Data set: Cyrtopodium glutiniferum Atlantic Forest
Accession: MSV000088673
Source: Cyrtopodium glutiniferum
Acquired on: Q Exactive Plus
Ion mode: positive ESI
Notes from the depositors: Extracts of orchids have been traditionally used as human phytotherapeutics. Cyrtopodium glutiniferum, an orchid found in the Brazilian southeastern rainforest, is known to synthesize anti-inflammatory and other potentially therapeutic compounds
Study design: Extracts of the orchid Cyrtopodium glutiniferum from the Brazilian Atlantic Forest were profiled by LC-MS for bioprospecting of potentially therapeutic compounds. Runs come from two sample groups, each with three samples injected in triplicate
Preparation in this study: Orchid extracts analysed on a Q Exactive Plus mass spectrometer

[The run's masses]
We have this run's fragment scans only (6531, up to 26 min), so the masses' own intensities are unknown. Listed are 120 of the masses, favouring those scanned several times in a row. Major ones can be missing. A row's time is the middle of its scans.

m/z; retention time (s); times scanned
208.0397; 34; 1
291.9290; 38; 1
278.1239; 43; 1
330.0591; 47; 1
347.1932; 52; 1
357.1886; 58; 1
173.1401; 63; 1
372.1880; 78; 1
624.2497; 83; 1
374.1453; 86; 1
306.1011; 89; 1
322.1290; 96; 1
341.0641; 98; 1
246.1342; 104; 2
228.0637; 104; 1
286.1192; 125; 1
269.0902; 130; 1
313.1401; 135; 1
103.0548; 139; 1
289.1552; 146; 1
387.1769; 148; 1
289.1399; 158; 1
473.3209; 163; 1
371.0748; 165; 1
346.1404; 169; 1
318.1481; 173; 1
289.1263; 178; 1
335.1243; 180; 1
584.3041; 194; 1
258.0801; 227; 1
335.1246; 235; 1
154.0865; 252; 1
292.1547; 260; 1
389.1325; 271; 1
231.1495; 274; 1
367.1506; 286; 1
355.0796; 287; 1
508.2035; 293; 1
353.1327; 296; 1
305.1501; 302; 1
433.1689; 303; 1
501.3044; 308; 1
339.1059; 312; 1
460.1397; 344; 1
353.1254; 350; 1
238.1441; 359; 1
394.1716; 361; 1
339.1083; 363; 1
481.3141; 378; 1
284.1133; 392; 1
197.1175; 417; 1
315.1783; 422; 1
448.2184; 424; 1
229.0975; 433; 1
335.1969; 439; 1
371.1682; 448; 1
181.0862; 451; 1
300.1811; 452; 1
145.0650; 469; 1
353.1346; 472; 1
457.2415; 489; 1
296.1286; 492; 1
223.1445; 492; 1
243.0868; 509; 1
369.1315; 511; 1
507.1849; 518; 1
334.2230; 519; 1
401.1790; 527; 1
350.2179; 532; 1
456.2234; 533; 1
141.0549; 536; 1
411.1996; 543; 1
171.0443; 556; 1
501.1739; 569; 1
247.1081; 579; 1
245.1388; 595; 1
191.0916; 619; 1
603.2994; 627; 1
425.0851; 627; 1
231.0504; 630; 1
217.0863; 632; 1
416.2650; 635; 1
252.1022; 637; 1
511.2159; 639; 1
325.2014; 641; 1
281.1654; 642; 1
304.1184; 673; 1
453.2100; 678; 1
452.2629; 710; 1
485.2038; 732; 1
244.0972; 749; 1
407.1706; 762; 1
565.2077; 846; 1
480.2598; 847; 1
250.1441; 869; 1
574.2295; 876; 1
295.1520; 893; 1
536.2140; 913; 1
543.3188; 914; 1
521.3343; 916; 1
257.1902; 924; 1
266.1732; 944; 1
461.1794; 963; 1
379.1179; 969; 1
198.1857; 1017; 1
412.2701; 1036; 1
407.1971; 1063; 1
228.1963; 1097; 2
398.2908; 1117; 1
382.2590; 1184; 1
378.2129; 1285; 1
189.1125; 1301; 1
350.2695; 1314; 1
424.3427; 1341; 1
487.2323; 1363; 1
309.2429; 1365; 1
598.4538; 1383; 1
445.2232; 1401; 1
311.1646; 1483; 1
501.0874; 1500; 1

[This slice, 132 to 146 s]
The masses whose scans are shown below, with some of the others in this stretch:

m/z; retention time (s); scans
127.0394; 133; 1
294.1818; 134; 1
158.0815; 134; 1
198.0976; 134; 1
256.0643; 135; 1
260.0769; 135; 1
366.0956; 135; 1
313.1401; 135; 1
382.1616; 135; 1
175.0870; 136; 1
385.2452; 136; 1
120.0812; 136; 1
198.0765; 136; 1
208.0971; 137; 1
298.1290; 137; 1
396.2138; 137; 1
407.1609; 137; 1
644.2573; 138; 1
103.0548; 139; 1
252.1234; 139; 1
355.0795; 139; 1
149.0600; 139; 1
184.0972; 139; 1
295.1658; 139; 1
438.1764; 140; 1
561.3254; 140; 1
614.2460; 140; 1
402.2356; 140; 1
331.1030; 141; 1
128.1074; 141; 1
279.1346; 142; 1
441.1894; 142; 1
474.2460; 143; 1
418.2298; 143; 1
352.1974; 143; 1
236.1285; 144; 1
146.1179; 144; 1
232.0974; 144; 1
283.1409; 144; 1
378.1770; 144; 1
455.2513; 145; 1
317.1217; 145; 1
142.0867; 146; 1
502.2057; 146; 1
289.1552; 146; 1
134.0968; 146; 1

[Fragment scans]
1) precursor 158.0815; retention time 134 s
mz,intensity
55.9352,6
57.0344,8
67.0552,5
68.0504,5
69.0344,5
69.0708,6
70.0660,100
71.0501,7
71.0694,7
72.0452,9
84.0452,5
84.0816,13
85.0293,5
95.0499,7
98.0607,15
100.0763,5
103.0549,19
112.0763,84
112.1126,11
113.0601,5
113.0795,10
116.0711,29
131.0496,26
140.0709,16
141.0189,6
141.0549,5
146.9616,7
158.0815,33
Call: Likely N-acetylproline, CC(=O)N1CCCC1C(=O)O (C7H11NO3, [M+H]+). Likely class: Carboxylic acids and derivatives.
Peak assignments:
  57.0344 C3H5O+
  67.0552 C5H7+
  68.0504 C4H6N+
  69.0344 C4H5O+
  69.0708 C5H9+
  70.0660 C4H8N+ pyrrolinium (proline/pyrrolidine immonium)
  71.0501 C4H7O+
  72.0452 C3H6NO+
  84.0452 C4H6NO+
  84.0816 C5H10N+
  85.0293 C4H5O2+
  95.0499 C6H7O+
  98.0607 C5H8NO+
  100.0763 C5H10NO+
  112.0763 C6H10NO+
  113.0601 C6H9O2+
  116.0711 C5H10NO2+
  140.0709 C7H10NO2+
  141.0549 C7H9O3+
  158.0815 precursor
Possible structures for C7H11NO3 [M+H]+ (probability):
  N-acetylproline, CC(=O)N1CCCC1C(=O)O (78%)
  not listed (22%)

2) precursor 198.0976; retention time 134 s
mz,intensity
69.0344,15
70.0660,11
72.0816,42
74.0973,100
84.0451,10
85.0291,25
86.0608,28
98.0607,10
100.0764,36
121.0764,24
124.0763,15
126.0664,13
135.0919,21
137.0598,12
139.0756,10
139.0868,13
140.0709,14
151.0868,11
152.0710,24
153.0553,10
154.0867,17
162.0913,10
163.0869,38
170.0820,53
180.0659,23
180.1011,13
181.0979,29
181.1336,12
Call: Best ion formula, uncertain: C6H16NO6+. A better scan would help confirm this.

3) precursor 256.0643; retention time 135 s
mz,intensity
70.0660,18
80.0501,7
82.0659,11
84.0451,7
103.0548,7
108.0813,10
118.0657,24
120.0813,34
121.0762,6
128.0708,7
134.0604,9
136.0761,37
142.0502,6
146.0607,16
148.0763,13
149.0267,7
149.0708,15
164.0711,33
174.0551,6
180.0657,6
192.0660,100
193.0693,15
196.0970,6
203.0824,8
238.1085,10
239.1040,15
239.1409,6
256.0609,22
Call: Candidate ion formulas, none certain: C11H14NO4S+, score 0.79. The first would be C11H13NO4S as [M+H]+. Under C11H14NO4S+: assigned ions: 196.0970 C10H14NO3+, 192.0660 C10H10NO3+, 180.0657 C9H10NO3+, 174.0551 C10H8NO2+, 164.0711 C9H10NO2+, 148.0763 C9H10NO+, 146.0607 C9H8NO+, 142.0502 C6H8NO3+, 136.0761 C8H10NO+, 134.0604 C8H8NO+, 128.0708 C6H10NO2+, 120.0813 C8H10N+, 118.0657 C8H8N+, 108.0813 C7H10N+, 103.0548 C8H7+, 84.0451 C4H6NO+, 82.0659 C5H8N+, 80.0501 C5H6N+, 70.0660 C4H8N+.

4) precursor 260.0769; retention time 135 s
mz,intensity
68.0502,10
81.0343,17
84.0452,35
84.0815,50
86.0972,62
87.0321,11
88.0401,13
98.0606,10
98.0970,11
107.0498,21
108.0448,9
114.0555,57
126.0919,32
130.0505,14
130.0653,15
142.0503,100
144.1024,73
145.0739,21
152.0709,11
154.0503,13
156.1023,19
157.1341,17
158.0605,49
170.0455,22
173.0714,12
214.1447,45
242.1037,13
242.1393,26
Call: Candidate ion formulas, none certain: C10H14NO7+, score 0.89. The first would be C10H13NO7 as [M+H]+. Under C10H14NO7+: assigned product ions: 170.0455 C7H8NO4+, 154.0503 C7H8NO3+, 152.0709 C8H10NO2+, 144.1024 C7H14NO2+, 142.0503 C6H8NO3+, 130.0653 C9H8N+, 130.0505 C5H8NO3+, 126.0919 C7H12NO+, 114.0555 C5H8NO2+, 108.0448 C6H6NO+, 107.0498 C7H7O+, 98.0970 C6H12N+, 98.0606 C5H8NO+, 88.0401 C3H6NO2+, 84.0815 C5H10N+, 84.0452 C4H6NO+, 81.0343 C5H5O+, 68.0502 C4H6N+. Neutral losses: C6H8O6 to 84.0452.

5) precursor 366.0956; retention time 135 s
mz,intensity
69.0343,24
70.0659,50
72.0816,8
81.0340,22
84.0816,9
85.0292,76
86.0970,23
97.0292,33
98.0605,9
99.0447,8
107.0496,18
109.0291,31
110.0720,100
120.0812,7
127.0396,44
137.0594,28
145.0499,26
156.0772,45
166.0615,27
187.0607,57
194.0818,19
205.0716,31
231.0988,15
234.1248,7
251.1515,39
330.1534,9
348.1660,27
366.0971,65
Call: Fragments with one fitting formula: 166.0615 C7H8N3O2+, 156.0772 C6H10N3O2+, 127.0396 C6H7O3+, 120.0812 C8H10N+, 110.0720 C5H8N3+, 109.0291 C6H5O2+, 107.0496 C7H7O+, 99.0447 C5H7O2+, 98.0605 C5H8NO+, 97.0292 C5H5O2+, 86.0970 C5H12N+, 85.0292 C4H5O2+, 84.0816 C5H10N+, 81.0340 C5H5O+, 72.0816 C4H10N+, 70.0659 C4H8N+, 69.0343 C4H5O+.

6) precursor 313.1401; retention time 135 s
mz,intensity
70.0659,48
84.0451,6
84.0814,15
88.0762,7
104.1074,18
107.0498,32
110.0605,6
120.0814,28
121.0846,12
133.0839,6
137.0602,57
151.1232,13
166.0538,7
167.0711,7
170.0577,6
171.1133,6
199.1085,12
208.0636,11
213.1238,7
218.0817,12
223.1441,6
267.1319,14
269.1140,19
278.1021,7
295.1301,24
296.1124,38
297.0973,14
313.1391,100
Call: Neutral losses: H2O to 295.1301, C8H13NO5 to 110.0605. Fragments with one fitting formula: 171.1133 C8H15N2O2+, 167.0711 C9H11O3+, 120.0814 C8H10N+, 110.0605 C6H8NO+, 107.0498 C7H7O+, 104.1074 C5H14NO+, 88.0762 C4H10NO+, 84.0814 C5H10N+, 84.0451 C4H6NO+, 70.0659 C4H8N+.

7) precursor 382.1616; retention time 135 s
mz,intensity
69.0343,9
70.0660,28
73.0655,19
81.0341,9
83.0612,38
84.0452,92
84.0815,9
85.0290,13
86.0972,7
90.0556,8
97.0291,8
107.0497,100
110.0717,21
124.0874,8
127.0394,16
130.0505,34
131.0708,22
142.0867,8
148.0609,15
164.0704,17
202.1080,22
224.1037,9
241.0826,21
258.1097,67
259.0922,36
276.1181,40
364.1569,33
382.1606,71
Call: Candidate ion formulas, none certain: C17H24N3O7+, score 0.40. Fragments with one fitting formula: 148.0609 C5H10NO4+, 142.0867 C7H12NO2+, 131.0708 C6H11O3+, 130.0505 C5H8NO3+, 127.0394 C6H7O3+, 124.0874 C6H10N3+, 110.0717 C5H8N3+, 107.0497 C7H7O+, 97.0291 C5H5O2+, 90.0556 C3H8NO2+, 86.0972 C5H12N+, 85.0290 C4H5O2+, 84.0815 C5H10N+, 84.0452 C4H6NO+, 83.0612 C4H7N2+, 81.0341 C5H5O+, 73.0655 C4H9O+, 69.0343 C4H5O+.

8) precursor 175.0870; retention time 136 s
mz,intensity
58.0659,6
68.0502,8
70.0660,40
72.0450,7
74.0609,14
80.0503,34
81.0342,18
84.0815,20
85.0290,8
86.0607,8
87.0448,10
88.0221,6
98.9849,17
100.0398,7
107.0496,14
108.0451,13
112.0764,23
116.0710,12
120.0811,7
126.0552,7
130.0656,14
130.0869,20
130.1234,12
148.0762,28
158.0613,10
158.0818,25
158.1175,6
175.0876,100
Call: Composition C10H11N2O+; not identified further.

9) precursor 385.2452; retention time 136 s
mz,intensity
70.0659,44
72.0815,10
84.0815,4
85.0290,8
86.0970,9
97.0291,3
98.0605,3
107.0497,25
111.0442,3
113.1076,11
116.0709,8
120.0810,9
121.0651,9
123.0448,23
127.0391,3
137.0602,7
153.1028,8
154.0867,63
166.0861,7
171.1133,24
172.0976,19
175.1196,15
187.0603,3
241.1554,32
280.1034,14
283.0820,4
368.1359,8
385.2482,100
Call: Best ion formula, uncertain: C18H33N4O5+. The call may need more than this one scan.
Peak assignments:
  70.0659 C4H8N+
  72.0815 C4H10N+
  84.0815 C5H10N+
  85.0290 C4H5O2+
  86.0970 C5H12N+
  97.0291 C5H5O2+
  98.0605 C5H8NO+
  107.0497 C7H7O+
  111.0442 C6H7O2+
  113.1076 C6H13N2+
  116.0709 C5H10NO2+
  120.0810 C8H10N+
  121.0651 C8H9O+
  123.0448 C7H7O2+
  127.0391 C6H7O3+
  137.0602 C8H9O2+
  153.1028 C8H13N2O+
  154.0867 C8H12NO2+
  171.1133 C8H15N2O2+
  172.0976 C8H14NO3+
  175.1196 C6H15N4O2+
  187.0603 C8H11O5+
  241.1554 C12H21N2O3+
  385.2482 precursor

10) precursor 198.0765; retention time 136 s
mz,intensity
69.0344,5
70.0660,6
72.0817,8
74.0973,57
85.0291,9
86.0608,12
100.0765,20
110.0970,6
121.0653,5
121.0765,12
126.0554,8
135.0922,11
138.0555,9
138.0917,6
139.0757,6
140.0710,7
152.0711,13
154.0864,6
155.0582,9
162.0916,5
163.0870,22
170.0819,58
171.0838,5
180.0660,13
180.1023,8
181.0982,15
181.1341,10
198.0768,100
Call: Composition C9H12NO4+; not identified further.
Peak assignments:
  69.0344 C4H5O+
  70.0660 C4H8N+
  85.0291 C4H5O2+
  86.0608 C4H8NO+
  100.0765 C5H10NO+
  110.0970 C7H12N+
  121.0653 C8H9O+
  126.0554 C6H8NO2+
  138.0555 C7H8NO2+
  139.0757 C8H11O2+
  140.0710 C7H10NO2+
  152.0711 C8H10NO2+
  154.0864 C8H12NO2+
  155.0582 C7H9NO3+•
  170.0819 C8H12NO3+
  180.0660 C9H10NO3+
  198.0768 precursor

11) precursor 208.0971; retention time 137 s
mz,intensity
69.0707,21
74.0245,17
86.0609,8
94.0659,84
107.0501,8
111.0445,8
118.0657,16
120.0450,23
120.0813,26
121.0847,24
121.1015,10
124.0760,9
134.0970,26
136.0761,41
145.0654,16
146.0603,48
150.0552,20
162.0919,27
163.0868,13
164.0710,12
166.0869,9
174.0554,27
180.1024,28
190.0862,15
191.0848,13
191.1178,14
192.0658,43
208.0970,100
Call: Ion C11H14NO3+, likely [M+H]+ of C11H13NO3; structure open.
Peak assignments:
  69.0707 C5H9+
  74.0245 C2H4NO2+
  86.0609 C4H8NO+
  94.0659 C6H8N+
  107.0501 C7H7O+
  111.0445 C6H7O2+
  118.0657 C8H8N+
  120.0450 C7H6NO+
  120.0813 C8H10N+
  121.1015 C9H13+
  124.0760 C7H10NO+
  134.0970 C9H12N+
  136.0761 C8H10NO+
  145.0654 C10H9O+
  146.0603 C9H8NO+
  150.0552 C8H8NO2+
  162.0919 C10H12NO+
  164.0710 C9H10NO2+
  166.0869 C9H12NO2+
  174.0554 C10H8NO2+
  180.1024 C10H14NO2+
  190.0862 C11H12NO2+
  192.0658 C10H10NO3+
  208.0970 precursor

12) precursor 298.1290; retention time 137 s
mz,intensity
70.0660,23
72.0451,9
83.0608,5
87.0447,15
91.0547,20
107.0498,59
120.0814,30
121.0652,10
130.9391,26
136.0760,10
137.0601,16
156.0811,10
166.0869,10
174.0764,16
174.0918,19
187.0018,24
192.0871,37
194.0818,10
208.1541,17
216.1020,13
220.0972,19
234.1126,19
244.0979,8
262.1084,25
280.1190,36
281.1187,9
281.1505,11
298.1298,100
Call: Ion C14H20NO6+, likely [M+H]+ of C14H19NO6; structure open.
Peak assignments:
  70.0660 C4H8N+
  72.0451 C3H6NO+
  87.0447 C4H7O2+
  91.0547 C7H7+
  107.0498 C7H7O+
  120.0814 C8H10N+
  121.0652 C8H9O+
  136.0760 C8H10NO+
  137.0601 C8H9O2+
  156.0811 C11H10N+
  166.0869 C9H12NO2+
  174.0764 C7H12NO4+
  174.0918 C11H12NO+
  192.0871 C7H14NO5+
  194.0818 C10H12NO3+
  216.1020 C13H14NO2+
  220.0972 C12H14NO3+
  244.0979 C14H14NO3+
  262.1084 C14H16NO4+
  280.1190 C14H18NO5+
  298.1298 precursor

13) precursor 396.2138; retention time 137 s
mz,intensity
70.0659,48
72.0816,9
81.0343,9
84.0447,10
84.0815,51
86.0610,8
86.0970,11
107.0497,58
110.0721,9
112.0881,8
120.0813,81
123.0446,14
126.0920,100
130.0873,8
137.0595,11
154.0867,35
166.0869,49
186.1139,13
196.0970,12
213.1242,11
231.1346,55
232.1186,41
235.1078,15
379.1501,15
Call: Candidate ion formulas, none certain: C19H30N3O6+, score 0.61. The first would be C19H29N3O6 as [M+H]+. Under C19H30N3O6+: assigned product ions: 232.1186 C10H18NO5+, 231.1346 C10H19N2O4+, 213.1242 C10H17N2O3+, 196.0970 C10H14NO3+, 186.1139 C9H16NO3+, 166.0869 C9H12NO2+, 154.0867 C8H12NO2+, 137.0595 C8H9O2+, 130.0873 C6H12NO2+, 126.0920 C7H12NO+, 123.0446 C7H7O2+, 120.0813 C8H10N+, 112.0881 C5H10N3+, 110.0721 C5H8N3+, 107.0497 C7H7O+, 86.0970 C5H12N+, 86.0610 C4H8NO+, 84.0815 C5H10N+, 84.0447 C4H6NO+, 81.0343 C5H5O+, 72.0816 C4H10N+, 70.0659 C4H8N+.

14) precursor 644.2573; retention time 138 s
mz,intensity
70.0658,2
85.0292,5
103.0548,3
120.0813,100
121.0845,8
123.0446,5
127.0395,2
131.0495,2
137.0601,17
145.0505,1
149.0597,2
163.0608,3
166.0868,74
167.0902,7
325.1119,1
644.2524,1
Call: Candidate ion formulas, none certain: C29H42NO15+, score 0.46. Fragments with one fitting formula: 123.0446 C7H7O2+, 120.0813 C8H10N+, 85.0292 C4H5O2+.

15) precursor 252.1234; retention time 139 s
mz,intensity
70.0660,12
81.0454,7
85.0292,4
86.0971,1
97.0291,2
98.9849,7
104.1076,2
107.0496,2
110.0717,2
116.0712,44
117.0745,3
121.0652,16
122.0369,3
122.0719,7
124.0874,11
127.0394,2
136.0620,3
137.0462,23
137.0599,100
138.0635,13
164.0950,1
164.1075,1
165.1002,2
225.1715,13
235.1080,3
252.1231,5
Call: Ion C13H18NO4+, likely [M+H]+ of C13H17NO4; structure open.
Peak assignments:
  70.0660 C4H8N+
  85.0292 C4H5O2+
  116.0712 C5H10NO2+
  121.0652 C8H9O+
  137.0599 C8H9O2+
  252.1231 precursor

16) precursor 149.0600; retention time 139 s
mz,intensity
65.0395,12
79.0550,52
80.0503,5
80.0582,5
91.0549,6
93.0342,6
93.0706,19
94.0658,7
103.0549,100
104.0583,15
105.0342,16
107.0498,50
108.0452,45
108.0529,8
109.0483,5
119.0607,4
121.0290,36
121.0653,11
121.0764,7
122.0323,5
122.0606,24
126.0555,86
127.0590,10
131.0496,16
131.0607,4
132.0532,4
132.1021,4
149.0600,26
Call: Ion C9H9O2+, likely [M+H]+ of C9H8O2; structure open.
Peak assignments:
  65.0395 C5H5+
  79.0550 C6H7+
  91.0549 C7H7+
  93.0342 C6H5O+
  93.0706 C7H9+
  103.0549 C8H7+
  105.0342 C7H5O+
  107.0498 C7H7O+
  121.0290 C7H5O2+
  121.0653 C8H9O+
  131.0496 C9H7O+
  149.0600 precursor

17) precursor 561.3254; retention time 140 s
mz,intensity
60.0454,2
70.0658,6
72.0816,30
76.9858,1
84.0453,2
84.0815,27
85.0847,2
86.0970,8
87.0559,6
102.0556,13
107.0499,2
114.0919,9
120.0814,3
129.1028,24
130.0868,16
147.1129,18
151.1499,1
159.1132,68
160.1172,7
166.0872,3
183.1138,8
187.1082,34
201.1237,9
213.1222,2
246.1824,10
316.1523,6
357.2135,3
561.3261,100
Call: Ion C24H45N6O9+, likely [M+H]+ of C24H44N6O9; structure open. Likely class: Carboxylic acids and derivatives.
Peak assignments:
  70.0658 C4H8N+
  72.0816 C4H10N+
  84.0815 C5H10N+
  86.0970 C5H12N+
  87.0559 C3H7N2O+
  102.0556 C4H8NO2+
  114.0919 C6H12NO+
  120.0814 C8H10N+
  129.1028 C6H13N2O+
  130.0868 C6H12NO2+
  147.1129 C6H15N2O2+
  159.1132 C7H15N2O2+
  166.0872 C9H12NO2+
  183.1138 C9H15N2O2+
  187.1082 C8H15N2O3+
  201.1237 C9H17N2O3+
  246.1824 C11H24N3O3+
  316.1523 C13H22N3O6+
  357.2135 C15H33O9+
  561.3261 precursor
Possible structures for C24H44N6O9 [M+H]+ (probability):
  CC(C)C(NC(=O)C(N)CO)C(=O)NC(CCC(=O)O)C(=O)NC(C(=O)NC(CCCCN)C(=O)O)C(C)C (in silico) (11%)
  not listed (89%)

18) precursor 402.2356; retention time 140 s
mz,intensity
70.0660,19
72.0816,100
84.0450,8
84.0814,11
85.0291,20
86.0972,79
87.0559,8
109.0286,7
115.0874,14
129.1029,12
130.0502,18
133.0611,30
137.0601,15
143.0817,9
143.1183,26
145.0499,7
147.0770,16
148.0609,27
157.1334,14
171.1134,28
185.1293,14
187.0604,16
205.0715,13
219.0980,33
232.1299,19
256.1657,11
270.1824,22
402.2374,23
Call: Ion C17H32N5O6+, likely [M+H]+ of C17H31N5O6; structure open.
Peak assignments:
  70.0660 C4H8N+
  72.0816 C4H10N+
  84.0450 C4H6NO+
  84.0814 C5H10N+
  85.0291 C4H5O2+
  86.0972 C5H12N+
  87.0559 C3H7N2O+
  109.0286 C6H5O2+
  115.0874 C5H11N2O+
  129.1029 C6H13N2O+
  130.0502 C5H8NO3+
  133.0611 C4H9N2O3+
  137.0601 C8H9O2+
  143.0817 C6H11N2O2+
  143.1183 C7H15N2O+
  145.0499 C6H9O4+
  147.0770 C5H11N2O3+
  148.0609 C5H10NO4+
  157.1334 C8H17N2O+
  171.1134 C8H15N2O2+
  185.1293 C9H17N2O2+
  187.0604 C8H11O5+
  205.0715 C8H13O6+
  219.0980 C8H15N2O5+
  232.1299 C9H18N3O4+
  270.1824 C13H24N3O3+
  402.2374 precursor

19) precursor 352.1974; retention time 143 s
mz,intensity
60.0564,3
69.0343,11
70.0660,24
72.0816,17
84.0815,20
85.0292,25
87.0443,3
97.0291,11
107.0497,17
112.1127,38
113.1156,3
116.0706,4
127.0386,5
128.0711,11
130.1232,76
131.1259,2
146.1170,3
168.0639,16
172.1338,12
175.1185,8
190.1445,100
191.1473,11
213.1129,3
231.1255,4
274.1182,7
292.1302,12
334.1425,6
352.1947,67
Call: Candidate ion formulas, none certain: C15H30NO8+, score 0.83. Under C15H30NO8+: assigned ions: 190.1445 C9H20NO3+, 172.1338 C9H18NO2+, 127.0386 C6H7O3+, 107.0497 C7H7O+, 97.0291 C5H5O2+, 85.0292 C4H5O2+, 69.0343 C4H5O+. Neutral losses: C6H10O5 to 190.1445, C6H12O6 to 172.1338.

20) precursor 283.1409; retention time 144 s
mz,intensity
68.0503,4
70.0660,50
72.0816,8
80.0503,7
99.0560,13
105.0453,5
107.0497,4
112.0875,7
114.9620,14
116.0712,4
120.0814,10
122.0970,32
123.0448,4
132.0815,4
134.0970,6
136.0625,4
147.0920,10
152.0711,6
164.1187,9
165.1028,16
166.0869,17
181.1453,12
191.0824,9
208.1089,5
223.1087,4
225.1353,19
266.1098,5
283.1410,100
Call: Neutral losses: C2H5NO2 to 208.1089. Fragments with one fitting formula: 165.1028 C9H13N2O+, 164.1187 C9H14N3+, 152.0711 C8H10NO2+, 147.0920 C9H11N2+, 136.0625 C5H6N5+, 134.0970 C9H12N+, 132.0815 C9H10N+, 123.0448 C7H7O2+, 122.0970 C8H12N+, 120.0814 C8H10N+, 116.0712 C5H10NO2+, 112.0875 C5H10N3+, 107.0497 C7H7O+, 105.0453 C6H5N2+, 99.0560 C4H7N2O+, 80.0503 C5H6N+, 68.0503 C4H6N+.

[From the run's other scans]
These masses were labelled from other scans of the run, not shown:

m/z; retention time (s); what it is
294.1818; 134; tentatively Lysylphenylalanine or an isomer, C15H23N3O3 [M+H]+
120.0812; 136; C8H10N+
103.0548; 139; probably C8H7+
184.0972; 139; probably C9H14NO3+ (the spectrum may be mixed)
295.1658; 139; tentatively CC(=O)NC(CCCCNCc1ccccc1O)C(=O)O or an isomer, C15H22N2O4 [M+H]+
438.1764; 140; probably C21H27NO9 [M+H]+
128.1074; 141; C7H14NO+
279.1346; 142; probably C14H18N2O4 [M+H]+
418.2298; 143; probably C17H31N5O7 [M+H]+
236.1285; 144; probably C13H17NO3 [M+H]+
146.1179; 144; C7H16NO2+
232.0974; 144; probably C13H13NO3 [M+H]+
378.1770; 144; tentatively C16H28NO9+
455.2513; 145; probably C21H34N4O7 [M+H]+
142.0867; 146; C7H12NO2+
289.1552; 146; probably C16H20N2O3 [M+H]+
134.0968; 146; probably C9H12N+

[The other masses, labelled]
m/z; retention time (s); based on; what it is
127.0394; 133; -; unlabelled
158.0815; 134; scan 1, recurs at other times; likely N-acetylproline, C7H11NO3 [M+H]+ (perhaps background, or a peak's tail)
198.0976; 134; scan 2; tentatively C6H16NO6+
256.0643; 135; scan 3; unlabelled
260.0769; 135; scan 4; unlabelled
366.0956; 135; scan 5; unlabelled
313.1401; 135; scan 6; unlabelled
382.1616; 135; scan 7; unlabelled
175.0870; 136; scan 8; probably C10H11N2O+
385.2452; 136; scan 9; tentatively C18H33N4O5+
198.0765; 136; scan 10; C9H12NO4+
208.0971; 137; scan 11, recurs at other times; probably C11H13NO3 [M+H]+ (perhaps background, or a peak's tail)
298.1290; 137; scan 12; probably C14H19NO6 [M+H]+
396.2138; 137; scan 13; unlabelled
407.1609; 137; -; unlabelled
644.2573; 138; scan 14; unlabelled
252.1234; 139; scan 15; probably C13H17NO4 [M+H]+
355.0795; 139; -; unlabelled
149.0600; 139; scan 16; probably C9H8O2 [M+H]+
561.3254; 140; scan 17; probably C24H44N6O9 [M+H]+
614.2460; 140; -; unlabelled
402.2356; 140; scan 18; probably C17H31N5O6 [M+H]+
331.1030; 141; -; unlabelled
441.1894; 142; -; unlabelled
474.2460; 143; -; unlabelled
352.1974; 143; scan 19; unlabelled
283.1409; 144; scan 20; unlabelled
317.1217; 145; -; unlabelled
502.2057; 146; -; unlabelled